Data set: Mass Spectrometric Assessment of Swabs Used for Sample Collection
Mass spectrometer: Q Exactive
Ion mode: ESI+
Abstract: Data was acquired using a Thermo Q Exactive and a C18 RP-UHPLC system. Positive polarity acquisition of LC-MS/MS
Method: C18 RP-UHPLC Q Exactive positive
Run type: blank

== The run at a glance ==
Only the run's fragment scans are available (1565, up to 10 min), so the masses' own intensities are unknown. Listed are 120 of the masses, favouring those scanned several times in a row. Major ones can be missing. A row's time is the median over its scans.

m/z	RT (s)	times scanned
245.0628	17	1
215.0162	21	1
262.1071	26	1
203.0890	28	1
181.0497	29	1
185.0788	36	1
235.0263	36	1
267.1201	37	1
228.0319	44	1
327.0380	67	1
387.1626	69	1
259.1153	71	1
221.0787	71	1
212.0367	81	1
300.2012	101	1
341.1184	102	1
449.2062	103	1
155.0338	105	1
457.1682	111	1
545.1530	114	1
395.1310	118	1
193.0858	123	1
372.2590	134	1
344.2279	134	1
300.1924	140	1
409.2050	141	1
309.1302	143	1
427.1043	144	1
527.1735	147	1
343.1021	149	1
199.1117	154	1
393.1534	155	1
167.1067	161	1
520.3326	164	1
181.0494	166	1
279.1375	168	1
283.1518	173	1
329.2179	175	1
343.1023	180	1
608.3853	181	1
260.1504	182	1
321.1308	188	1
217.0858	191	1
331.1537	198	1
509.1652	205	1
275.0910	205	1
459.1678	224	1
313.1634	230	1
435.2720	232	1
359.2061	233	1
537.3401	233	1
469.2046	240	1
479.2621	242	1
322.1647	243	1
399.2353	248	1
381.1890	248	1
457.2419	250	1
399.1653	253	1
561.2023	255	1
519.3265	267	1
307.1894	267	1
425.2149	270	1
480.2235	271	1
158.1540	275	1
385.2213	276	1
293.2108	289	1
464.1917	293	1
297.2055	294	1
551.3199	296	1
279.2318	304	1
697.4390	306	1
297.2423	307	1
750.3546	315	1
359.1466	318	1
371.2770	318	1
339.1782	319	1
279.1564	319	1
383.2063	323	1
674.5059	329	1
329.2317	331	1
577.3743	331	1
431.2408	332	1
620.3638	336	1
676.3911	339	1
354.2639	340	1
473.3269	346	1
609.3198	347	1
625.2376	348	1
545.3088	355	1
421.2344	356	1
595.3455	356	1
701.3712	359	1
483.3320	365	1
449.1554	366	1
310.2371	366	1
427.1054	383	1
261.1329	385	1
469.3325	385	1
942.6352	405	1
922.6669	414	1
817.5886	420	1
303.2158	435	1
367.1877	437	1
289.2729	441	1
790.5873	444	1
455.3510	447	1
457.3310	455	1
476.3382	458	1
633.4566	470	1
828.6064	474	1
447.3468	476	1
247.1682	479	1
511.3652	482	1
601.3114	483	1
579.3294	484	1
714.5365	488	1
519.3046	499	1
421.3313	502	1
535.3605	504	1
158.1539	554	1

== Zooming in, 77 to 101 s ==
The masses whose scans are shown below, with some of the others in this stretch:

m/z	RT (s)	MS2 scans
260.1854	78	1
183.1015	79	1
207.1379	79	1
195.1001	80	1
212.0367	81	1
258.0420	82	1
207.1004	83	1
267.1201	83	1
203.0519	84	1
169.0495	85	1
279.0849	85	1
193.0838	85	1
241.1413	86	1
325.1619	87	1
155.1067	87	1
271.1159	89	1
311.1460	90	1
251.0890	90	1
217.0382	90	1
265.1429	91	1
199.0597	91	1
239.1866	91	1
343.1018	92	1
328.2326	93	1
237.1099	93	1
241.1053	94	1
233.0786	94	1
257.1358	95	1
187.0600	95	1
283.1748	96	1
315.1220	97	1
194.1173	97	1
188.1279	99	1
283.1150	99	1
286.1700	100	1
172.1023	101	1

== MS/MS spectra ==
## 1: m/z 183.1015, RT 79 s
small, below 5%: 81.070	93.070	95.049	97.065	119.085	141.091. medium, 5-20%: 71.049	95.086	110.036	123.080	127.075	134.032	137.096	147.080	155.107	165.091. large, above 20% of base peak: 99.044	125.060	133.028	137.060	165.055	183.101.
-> Likely formula C10H14O3 ([M+H]+, ion C10H15O3+). Confidence 0.84.
Annotated peaks:
- 71.049: C4H7O+
- 95.049: C6H7O+ (loss of C4H8O2)
- 95.086: C7H11+ (loss of C3H4O3)
- 97.065: C6H9O+ (loss of C4H6O2)
- 99.044: C5H7O2+ (loss of C5H8O)
- 123.080: C8H11O+ (loss of C2H4O2)
- 125.060: C7H9O2+ (loss of C3H6O)
- 127.075: C7H11O2+ (loss of C3H4O)
- 137.060: C8H9O2+ (loss of C2H6O)
- 137.096: C9H13O+ (loss of CH2O2)
- 141.091: C8H13O2+ (loss of C2H2O)
- 147.080: C10H11O+ (loss of 2 H2O)
- 155.107: C9H15O2+ (loss of CO)
- 165.091: C10H13O2+ (loss of H2O)
- 183.101: precursor

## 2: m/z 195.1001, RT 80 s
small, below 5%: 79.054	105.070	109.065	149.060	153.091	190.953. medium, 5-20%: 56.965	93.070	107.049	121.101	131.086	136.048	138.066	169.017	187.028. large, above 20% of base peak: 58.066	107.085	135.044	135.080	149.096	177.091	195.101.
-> Mass differences fit H2O to 177.091, C2H4O2 to 135.080. Low-mass fragments fit 149.096 C10H13O+, 138.066 C6H8N3O+, 135.080 C9H11O+, 131.086 C10H11+, 121.101 C9H13+, 107.085 C8H11+, 107.049 C7H7O+, 105.070 C8H9+, 93.070 C7H9+, 79.054 C6H7+, 58.066 C3H8N+.

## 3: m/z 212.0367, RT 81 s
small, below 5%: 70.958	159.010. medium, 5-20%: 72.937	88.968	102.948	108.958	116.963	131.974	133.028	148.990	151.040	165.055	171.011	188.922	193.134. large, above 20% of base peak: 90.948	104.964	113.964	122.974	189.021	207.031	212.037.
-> Reads as iron adduct ion (FeC8H14NO2+). Confidence 0.92.

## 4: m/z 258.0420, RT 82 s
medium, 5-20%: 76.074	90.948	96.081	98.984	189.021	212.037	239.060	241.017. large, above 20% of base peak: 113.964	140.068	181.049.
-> Mass differences fit NH3 to 241.017, CH2O2 to 212.037. Low-mass fragments fit 96.081 C6H10N+.

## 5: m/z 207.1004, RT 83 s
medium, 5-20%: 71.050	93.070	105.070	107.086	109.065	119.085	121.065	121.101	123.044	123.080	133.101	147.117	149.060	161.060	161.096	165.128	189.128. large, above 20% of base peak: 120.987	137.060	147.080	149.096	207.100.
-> Mass differences fit CH2O2 to 161.096, C2H4O2 to 147.080, C2H2O3 to 133.101, C3H2O3 to 121.101. Low-mass fragments fit 149.096 C10H13O+, 147.117 C11H15+, 133.101 C10H13+, 123.080 C8H11O+, 123.044 C7H7O2+, 121.101 C9H13+, 121.065 C8H9O+, 119.085 C9H11+, 109.065 C7H9O+, 107.086 C8H11+, 105.070 C8H9+, 93.070 C7H9+, 71.050 C4H7O+.

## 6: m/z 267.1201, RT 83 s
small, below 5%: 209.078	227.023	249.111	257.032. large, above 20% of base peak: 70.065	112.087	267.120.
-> Ranked ion formulas (unconfirmed): C10H15N6O3+, score 0.78. If right, neutral C10H14N6O3, [M+H]+. Under C10H15N6O3+: assigned product ions: 209.078 C7H9N6O2+, 112.087 C5H10N3+, 70.065 C4H8N+.

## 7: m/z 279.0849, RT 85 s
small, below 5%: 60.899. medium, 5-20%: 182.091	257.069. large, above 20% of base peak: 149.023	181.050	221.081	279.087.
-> Ranked ion formulas (unconfirmed): C14H15O6+, score 0.21.

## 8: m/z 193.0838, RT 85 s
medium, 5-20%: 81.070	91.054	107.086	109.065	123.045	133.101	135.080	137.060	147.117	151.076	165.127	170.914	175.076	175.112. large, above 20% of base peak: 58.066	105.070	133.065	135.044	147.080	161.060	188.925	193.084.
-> Tentative composition C9H14NaO3+. This ion alone may not settle the call.

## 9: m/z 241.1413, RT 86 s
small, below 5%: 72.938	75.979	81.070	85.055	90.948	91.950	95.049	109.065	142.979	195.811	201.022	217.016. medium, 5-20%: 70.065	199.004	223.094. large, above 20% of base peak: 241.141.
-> Low-mass fragments fit 109.065 C7H9O+, 70.065 C4H8N+. Often a marker: 70.065 (proline immonium); isomers are possible.

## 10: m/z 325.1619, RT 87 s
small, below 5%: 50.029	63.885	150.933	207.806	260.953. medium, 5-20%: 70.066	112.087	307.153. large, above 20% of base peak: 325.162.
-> Low-mass fragments fit 112.087 C5H10N3+, 70.066 C4H8N+. Often a marker: 70.066 (proline immonium); isomers are possible.

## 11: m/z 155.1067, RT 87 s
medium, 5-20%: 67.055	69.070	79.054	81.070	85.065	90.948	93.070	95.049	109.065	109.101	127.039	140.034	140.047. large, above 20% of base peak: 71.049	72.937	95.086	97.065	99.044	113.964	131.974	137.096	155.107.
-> Likely formula C9H14O2 ([M+H]+, ion C9H15O2+). Confidence 0.86.
Annotated peaks:
- 67.055: C5H7+ (loss of C4H8O2)
- 69.070: C5H9+ (loss of C4H6O2)
- 71.049: C4H7O+ (loss of C5H8O)
- 79.054: C6H7+ (loss of C3H8O2)
- 81.070: C6H9+ (loss of C3H6O2)
- 85.065: C5H9O+ (loss of C4H6O)
- 93.070: C7H9+ (loss of C2H6O2)
- 95.049: C6H7O+ (loss of C3H8O)
- 95.086: C7H11+ (loss of C2H4O2)
- 97.065: C6H9O+ (loss of C3H6O)
- 99.044: C5H7O2+ (loss of C4H8)
- 109.065: C7H9O+ (loss of C2H6O)
- 109.101: C8H13+ (loss of CH2O2)
- 137.096: C9H13O+ (loss of H2O)
- 155.107: precursor

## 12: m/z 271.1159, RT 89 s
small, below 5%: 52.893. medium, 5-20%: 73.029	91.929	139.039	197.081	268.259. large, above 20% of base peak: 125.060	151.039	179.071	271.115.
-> Low-mass fragments fit 125.060 C7H9O2+, 73.029 C3H5O2+. Ranked ion formulas (unconfirmed): C11H20NaO6+, score 0.08.

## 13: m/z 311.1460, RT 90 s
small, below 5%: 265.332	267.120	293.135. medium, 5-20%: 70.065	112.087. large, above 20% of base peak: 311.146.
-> Mass differences fit H2O to 293.135. Ranked ion formulas (unconfirmed): C12H19N6O4+, score 0.84. If right, neutral C12H18N6O4, [M+H]+. Under C12H19N6O4+: fragments: 293.135 C12H17N6O3+, 267.120 C10H15N6O3+, 112.087 C5H10N3+, 70.065 C4H8N+.

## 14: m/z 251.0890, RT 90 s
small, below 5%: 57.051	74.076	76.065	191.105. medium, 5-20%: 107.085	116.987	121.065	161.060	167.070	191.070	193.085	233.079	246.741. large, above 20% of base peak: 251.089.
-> Tentative composition C11H16NaO5+. Confidence 0.82.
Annotated peaks:
- 107.085: C8H11+
- 121.065: C8H9O+
- 161.060: C10H9O2+
- 167.070: C9H11O3+ (loss of C2H5NaO2)
- 191.070: C11H11O3+
- 193.085: C9H14NaO3+ (loss of C2H2O2)
- 233.079: C11H14NaO4+ (loss of H2O)
- 251.089: precursor

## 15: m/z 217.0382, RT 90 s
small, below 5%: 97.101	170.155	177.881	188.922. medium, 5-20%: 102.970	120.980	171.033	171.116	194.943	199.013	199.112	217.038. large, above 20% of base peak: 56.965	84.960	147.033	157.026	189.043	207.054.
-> Reads as calcium adduct ion (CaC7H13O5+). Confidence 0.69.

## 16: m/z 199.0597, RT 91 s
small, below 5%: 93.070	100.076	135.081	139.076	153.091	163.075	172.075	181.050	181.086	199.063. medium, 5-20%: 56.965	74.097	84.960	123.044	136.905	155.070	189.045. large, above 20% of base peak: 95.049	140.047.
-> Tentatively Syringic acid, COc1cc(C(=O)O)cc(OC)c1O or a related isomer (C9H10O5, [M+H]+). Confidence 0.67.
Chance of each structure for C9H10O5 [M+H]+:
- Syringic acid, COc1cc(C(=O)O)cc(OC)c1O 0.34
- 3-Hydroxy-4,5-dimethoxybenzoic acid, COc1cc(C(=O)O)cc(O)c1OC 0.19
- other 0.47
Annotated peaks:
- 95.049: C6H7O+
- 123.044: C7H7O2+ (loss of C2H4O3)
- 140.047: C7H8O3+•
- 155.070: C8H11O3+ (loss of CO2)

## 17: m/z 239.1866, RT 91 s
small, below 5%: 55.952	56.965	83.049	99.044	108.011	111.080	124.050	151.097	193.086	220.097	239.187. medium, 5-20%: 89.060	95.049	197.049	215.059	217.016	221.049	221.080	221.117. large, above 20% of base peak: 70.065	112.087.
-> Low-mass fragments fit 112.087 C5H10N3+, 70.065 C4H8N+. Often a marker: 70.065 (proline immonium); isomers are possible.

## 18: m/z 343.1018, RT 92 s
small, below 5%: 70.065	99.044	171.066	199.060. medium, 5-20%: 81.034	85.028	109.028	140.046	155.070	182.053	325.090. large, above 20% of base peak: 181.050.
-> Tentatively COc1cc(C(=O)OCC2OC(O)C(O)C(O)C2O)cc(OC)c1O or a related isomer (C15H20O10, [M+H-H2O]+). Confidence 0.52.
Chance of each structure for C15H20O10 [M+H-H2O]+:
- COc1cc(C(=O)OCC2OC(O)C(O)C(O)C2O)cc(OC)c1O 0.35
- Benzoic acid + 1O, 2MeO, O-Hex, COc1cc(C(=O)OC2OC(CO)C(O)C(O)C2O)cc(OC)c1O 0.05
- other 0.60
Annotated peaks:
- 81.034: C5H5O+
- 85.028: C4H5O2+
- 109.028: C6H5O2+
- 155.070: C8H11O3+
- 181.050: C9H9O4+

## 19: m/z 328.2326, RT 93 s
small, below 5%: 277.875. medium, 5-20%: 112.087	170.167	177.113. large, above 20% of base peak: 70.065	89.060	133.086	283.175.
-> Tentative composition C14H34NO7+. Confidence 0.90.
Annotated peaks:
- 89.060: C4H9O2+
- 133.086: C6H13O3+
- 177.113: C8H17O4+
- 283.175: C12H27O7+ (loss of C2H7N)

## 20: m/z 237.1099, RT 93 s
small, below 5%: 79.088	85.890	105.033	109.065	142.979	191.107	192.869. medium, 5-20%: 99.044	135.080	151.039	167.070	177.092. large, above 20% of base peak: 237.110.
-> Low-mass fragments fit 109.065 C7H9O+, 99.044 C5H7O2+. Ranked ion formulas (unconfirmed): C11H18NaO4+, score 0.09.

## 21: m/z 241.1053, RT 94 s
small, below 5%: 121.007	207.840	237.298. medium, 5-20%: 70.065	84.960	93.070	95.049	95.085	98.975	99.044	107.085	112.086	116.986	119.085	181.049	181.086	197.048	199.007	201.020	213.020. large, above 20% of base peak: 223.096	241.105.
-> Mass differences fit H2O to 223.096. Low-mass fragments fit 119.085 C9H11+, 107.085 C8H11+, 99.044 C5H7O2+, 95.085 C7H11+, 93.070 C7H9+, 70.065 C4H8N+. Often a marker: 70.065 (proline immonium); isomers are possible.

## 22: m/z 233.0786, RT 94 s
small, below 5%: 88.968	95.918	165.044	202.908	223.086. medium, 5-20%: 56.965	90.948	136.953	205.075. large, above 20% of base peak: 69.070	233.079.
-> Tentative composition C11H14NaO4+. Possibly formed in the source.

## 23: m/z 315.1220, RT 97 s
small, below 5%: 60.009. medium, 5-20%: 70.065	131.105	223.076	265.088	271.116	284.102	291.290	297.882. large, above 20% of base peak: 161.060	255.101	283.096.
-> Tentative composition C18H19O5+. This ion alone may not settle the call. Confidence 0.56.
Annotated peaks:
- 161.060: C10H9O2+
- 223.076: C15H11O2+ (loss of C3H8O3)
- 255.101: C16H15O3+ (loss of C2H4O2)
- 283.096: C17H15O4+ (loss of CH4O)

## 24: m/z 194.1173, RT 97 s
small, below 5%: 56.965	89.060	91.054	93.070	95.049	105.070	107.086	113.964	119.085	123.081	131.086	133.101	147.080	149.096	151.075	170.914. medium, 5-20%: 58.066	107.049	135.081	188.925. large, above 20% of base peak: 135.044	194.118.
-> Tentatively (4-carboxyphenyl)methyl-trimethylazanium, C[N+](C)(C)Cc1ccc(C(=O)O)cc1 or a related isomer (C11H16NO2, [M]+). Confidence 0.51.
Chance of each structure for C11H16NO2 [M]+:
- (4-carboxyphenyl)methyl-trimethylazanium, C[N+](C)(C)Cc1ccc(C(=O)O)cc1 0.49
- (3-carboxyphenyl)methyl-trimethylazanium, C[N+](C)(C)Cc1cccc(C(=O)O)c1 0.03
- other 0.48
Annotated peaks:
- 58.066: C3H8N+
- 107.049: C7H7O+ (loss of C4H9NO)
- 119.085: C9H11+ (loss of C2H5NO2)
- 135.044: C8H7O2+ (loss of C3H9N)
- 135.081: C9H11O+ (loss of C2H5NO)
- 149.096: C10H13O+ (loss of CH3NO)
- 194.118: precursor

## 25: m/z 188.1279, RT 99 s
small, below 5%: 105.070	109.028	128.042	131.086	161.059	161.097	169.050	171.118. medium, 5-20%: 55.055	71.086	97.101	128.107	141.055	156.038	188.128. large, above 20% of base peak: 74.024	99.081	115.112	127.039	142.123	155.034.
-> [M+H]+ of C9H17NO3; best candidate, uncertain: 2-amino-4-oxononanoic acid, CCCCCC(=O)CC(N)C(=O)O. Confidence 0.68.
Chance of each structure for C9H17NO3 [M+H]+:
- 2-amino-4-oxononanoic acid, CCCCCC(=O)CC(N)C(=O)O 0.68
- other 0.32
Annotated peaks:
- 55.055: C4H7+
- 71.086: C5H11+
- 74.024: C2H4NO2+
- 97.101: C7H13+ (loss of C2H5NO3)
- 99.081: C6H11O+ (loss of C3H7NO2)
- 115.112: C7H15O+ (loss of C2H3NO2)
- 128.107: C7H14NO+ (loss of C2H4O2)
- 142.123: C8H16NO+ (loss of CH2O2)
- 188.128: precursor

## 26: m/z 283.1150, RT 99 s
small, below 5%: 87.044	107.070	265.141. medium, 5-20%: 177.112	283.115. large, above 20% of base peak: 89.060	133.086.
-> Tentative composition C12H20NaO6+. Confidence 0.52.
Annotated peaks:
- 89.060: C4H9O2+
- 133.086: C6H13O3+
- 177.112: C8H17O4+
- 283.115: precursor

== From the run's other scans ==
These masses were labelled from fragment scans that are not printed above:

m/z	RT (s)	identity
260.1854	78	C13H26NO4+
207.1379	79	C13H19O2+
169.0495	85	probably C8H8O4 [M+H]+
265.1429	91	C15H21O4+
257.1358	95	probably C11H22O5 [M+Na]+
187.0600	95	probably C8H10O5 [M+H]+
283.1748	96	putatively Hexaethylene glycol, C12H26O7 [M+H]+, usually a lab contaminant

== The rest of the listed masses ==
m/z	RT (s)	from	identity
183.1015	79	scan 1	probably C10H14O3 [M+H]+
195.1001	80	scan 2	no label
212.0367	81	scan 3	probably an iron adduct ion
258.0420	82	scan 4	no label
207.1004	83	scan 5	no label
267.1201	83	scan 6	no label
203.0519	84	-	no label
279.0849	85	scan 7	no label
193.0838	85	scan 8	tentatively C9H14NaO3+
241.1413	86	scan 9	no label
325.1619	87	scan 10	no label
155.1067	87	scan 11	probably C9H14O2 [M+H]+
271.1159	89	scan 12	no label
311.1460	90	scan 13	no label
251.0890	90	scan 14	tentatively C11H16NaO5+
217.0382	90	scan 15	probably a calcium adduct ion
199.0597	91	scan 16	tentatively Syringic acid or an isomer, C9H10O5 [M+H]+
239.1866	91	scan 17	no label
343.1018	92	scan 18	tentatively COc1cc(C(=O)OCC2OC(O)C(O)C(O)C2O)cc(OC)c1O or an isomer, C15H20O10 [M+H-H2O]+
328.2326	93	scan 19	tentatively C14H34NO7+
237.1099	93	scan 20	no label
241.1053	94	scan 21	no label
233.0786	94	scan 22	tentatively C11H14NaO4+
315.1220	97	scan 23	tentatively C18H19O5+
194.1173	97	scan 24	tentatively (4-carboxyphenyl)methyl-trimethylazanium or an isomer, C11H16NO2 [M]+, usually a lab contaminant
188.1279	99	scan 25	tentatively 2-amino-4-oxononanoic acid, C9H17NO3 [M+H]+
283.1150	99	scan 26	tentatively C12H20NaO6+
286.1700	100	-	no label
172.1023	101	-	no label